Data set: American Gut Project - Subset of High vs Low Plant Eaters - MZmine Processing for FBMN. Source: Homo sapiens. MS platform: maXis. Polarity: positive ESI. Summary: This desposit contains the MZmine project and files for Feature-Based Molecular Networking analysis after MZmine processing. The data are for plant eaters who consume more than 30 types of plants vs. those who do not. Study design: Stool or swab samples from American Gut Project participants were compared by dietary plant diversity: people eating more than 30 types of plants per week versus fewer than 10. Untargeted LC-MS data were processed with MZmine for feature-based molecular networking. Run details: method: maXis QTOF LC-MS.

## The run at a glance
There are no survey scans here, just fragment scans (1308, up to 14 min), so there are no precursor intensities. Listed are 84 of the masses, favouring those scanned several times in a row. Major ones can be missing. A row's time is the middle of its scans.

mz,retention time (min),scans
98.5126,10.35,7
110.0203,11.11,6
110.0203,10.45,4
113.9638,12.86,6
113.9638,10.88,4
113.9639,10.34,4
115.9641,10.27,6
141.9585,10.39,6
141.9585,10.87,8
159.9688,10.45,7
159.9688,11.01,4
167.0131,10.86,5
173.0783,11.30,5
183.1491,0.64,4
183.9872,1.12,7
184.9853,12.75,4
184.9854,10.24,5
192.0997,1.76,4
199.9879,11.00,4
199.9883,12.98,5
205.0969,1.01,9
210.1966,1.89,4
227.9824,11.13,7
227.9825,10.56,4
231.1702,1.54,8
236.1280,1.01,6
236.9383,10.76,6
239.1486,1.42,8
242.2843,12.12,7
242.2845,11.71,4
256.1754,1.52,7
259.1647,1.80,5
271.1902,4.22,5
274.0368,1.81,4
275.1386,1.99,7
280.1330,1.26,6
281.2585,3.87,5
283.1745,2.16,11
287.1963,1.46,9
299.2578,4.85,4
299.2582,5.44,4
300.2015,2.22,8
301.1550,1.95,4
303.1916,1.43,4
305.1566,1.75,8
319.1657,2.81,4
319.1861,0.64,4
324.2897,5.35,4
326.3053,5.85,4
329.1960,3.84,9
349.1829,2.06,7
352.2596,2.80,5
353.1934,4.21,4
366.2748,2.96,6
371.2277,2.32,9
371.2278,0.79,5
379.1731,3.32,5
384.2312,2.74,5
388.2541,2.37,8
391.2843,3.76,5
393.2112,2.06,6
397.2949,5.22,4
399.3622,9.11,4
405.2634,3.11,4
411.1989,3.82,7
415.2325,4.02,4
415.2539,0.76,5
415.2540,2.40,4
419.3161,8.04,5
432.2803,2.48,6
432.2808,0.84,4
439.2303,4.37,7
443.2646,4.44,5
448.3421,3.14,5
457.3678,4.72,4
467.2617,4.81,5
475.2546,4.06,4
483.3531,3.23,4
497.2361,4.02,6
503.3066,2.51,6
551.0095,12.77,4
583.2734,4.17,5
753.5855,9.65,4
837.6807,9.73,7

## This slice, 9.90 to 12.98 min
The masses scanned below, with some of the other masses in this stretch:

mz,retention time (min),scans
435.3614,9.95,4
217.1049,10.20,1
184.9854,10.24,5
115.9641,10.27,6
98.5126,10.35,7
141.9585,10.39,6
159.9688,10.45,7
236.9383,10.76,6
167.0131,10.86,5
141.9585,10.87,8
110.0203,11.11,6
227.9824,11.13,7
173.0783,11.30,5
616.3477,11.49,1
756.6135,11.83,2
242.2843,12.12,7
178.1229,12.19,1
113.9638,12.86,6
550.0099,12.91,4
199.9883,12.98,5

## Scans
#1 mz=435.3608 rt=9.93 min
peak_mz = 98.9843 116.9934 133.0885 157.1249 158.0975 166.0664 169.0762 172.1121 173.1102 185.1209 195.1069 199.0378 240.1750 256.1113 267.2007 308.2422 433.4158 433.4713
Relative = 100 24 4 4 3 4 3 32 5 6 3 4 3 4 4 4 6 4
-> Best ion formula, uncertain: C24H52O4P+. Confidence 0.68. Likely class: Organic phosphoric acids and derivatives.
Fragment ions:
m/z 98.9843 H4O4P+
Chance of each structure for C24H51O4P [M+H]+:
Tris(2-ethylhexyl)phosphate, CCCCC(CC)COP(=O)(OCC(CC)CCCC)OCC(CC)CCCC (35%)
didodecyl hydrogen phosphate, CCCCCCCCCCCCOP(=O)(O)OCCCCCCCCCCCC (4%)
not listed (61%)

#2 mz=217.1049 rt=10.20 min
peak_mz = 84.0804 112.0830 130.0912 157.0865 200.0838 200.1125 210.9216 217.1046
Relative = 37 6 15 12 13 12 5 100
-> By mass alone: 84.0804 C5H10N+. Formula: undetermined. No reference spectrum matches.

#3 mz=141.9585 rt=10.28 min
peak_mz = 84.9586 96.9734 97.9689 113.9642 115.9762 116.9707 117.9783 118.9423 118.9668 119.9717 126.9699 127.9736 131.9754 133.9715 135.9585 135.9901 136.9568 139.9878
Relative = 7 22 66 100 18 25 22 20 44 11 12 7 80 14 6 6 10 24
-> Likely inorganic or metal-containing ion. Confidence 0.80.

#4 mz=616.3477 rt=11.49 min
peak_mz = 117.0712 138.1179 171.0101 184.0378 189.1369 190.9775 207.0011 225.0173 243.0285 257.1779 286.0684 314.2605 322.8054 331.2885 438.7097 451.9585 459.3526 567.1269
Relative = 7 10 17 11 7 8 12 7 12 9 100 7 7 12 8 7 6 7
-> Ion C27H55NO12P+, likely [M+H]+ of C27H54NO12P; structure open. A better scan would help confirm this. Confidence 0.72.
Fragment ions:
m/z 331.2885 C22H37NO+•
m/z 286.0684 C8H17NO8P+
m/z 243.0285 C13H7O5+
m/z 207.0011 C5H5NO8+•
m/z 184.0378 C4H11NO5P+

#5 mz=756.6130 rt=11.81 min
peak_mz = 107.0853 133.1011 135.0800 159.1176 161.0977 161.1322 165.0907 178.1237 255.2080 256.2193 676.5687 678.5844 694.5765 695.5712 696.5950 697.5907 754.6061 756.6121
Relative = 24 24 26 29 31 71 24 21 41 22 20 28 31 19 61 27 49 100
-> Best ion formula, uncertain: C47H82NO6+. Confidence 0.88.
Fragment ions:
m/z 696.5950 C45H78NO4+ loss of C2H4O2
m/z 694.5765 C45H76NO4+ loss of C2H6O2
m/z 678.5844 C45H76NO3+ loss of C2H6O3
m/z 676.5687 C45H74NO3+
m/z 256.2193 C19H28+•
m/z 178.1237 C11H16NO+
m/z 165.0907 C10H13O2+
m/z 161.1322 C12H17+
m/z 159.1176 C12H15+
m/z 135.0800 C9H11O+
m/z 133.1011 C10H13+
m/z 107.0853 C8H11+

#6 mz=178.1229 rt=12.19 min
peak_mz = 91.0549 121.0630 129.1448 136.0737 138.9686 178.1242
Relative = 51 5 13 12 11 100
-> Ion formula C11H16NO+; adduct and structure open. Confidence 0.98. Likely class: Benzene and substituted derivatives.
Fragment ions:
m/z 178.1242 C11H16NO+ precursor
m/z 91.0549 C7H7+ loss of C4H9NO

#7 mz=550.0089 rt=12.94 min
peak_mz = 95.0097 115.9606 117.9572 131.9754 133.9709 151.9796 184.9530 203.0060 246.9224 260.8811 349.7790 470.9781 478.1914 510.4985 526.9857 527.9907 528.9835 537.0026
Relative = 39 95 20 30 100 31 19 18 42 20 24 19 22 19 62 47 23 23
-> Likely inorganic or metal-containing ion. Confidence 0.65.

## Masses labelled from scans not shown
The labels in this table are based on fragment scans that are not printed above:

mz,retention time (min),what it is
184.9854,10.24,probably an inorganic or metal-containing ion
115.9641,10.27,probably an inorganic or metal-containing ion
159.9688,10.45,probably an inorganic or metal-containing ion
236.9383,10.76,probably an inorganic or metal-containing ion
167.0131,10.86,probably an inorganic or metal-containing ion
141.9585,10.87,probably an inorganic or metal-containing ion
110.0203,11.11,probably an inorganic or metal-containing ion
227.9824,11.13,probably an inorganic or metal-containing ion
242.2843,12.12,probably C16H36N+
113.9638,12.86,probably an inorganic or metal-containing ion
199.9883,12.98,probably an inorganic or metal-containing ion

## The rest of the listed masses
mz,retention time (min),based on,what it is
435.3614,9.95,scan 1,tentatively C24H52O4P+
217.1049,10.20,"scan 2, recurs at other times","not assigned (perhaps background, or a peak's tail)"
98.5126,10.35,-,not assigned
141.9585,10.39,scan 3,probably an inorganic or metal-containing ion
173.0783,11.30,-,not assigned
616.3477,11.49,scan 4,probably C27H54NO12P [M+H]+
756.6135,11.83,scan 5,tentatively C47H82NO6+
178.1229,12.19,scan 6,C11H16NO+
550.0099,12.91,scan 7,probably an inorganic or metal-containing ion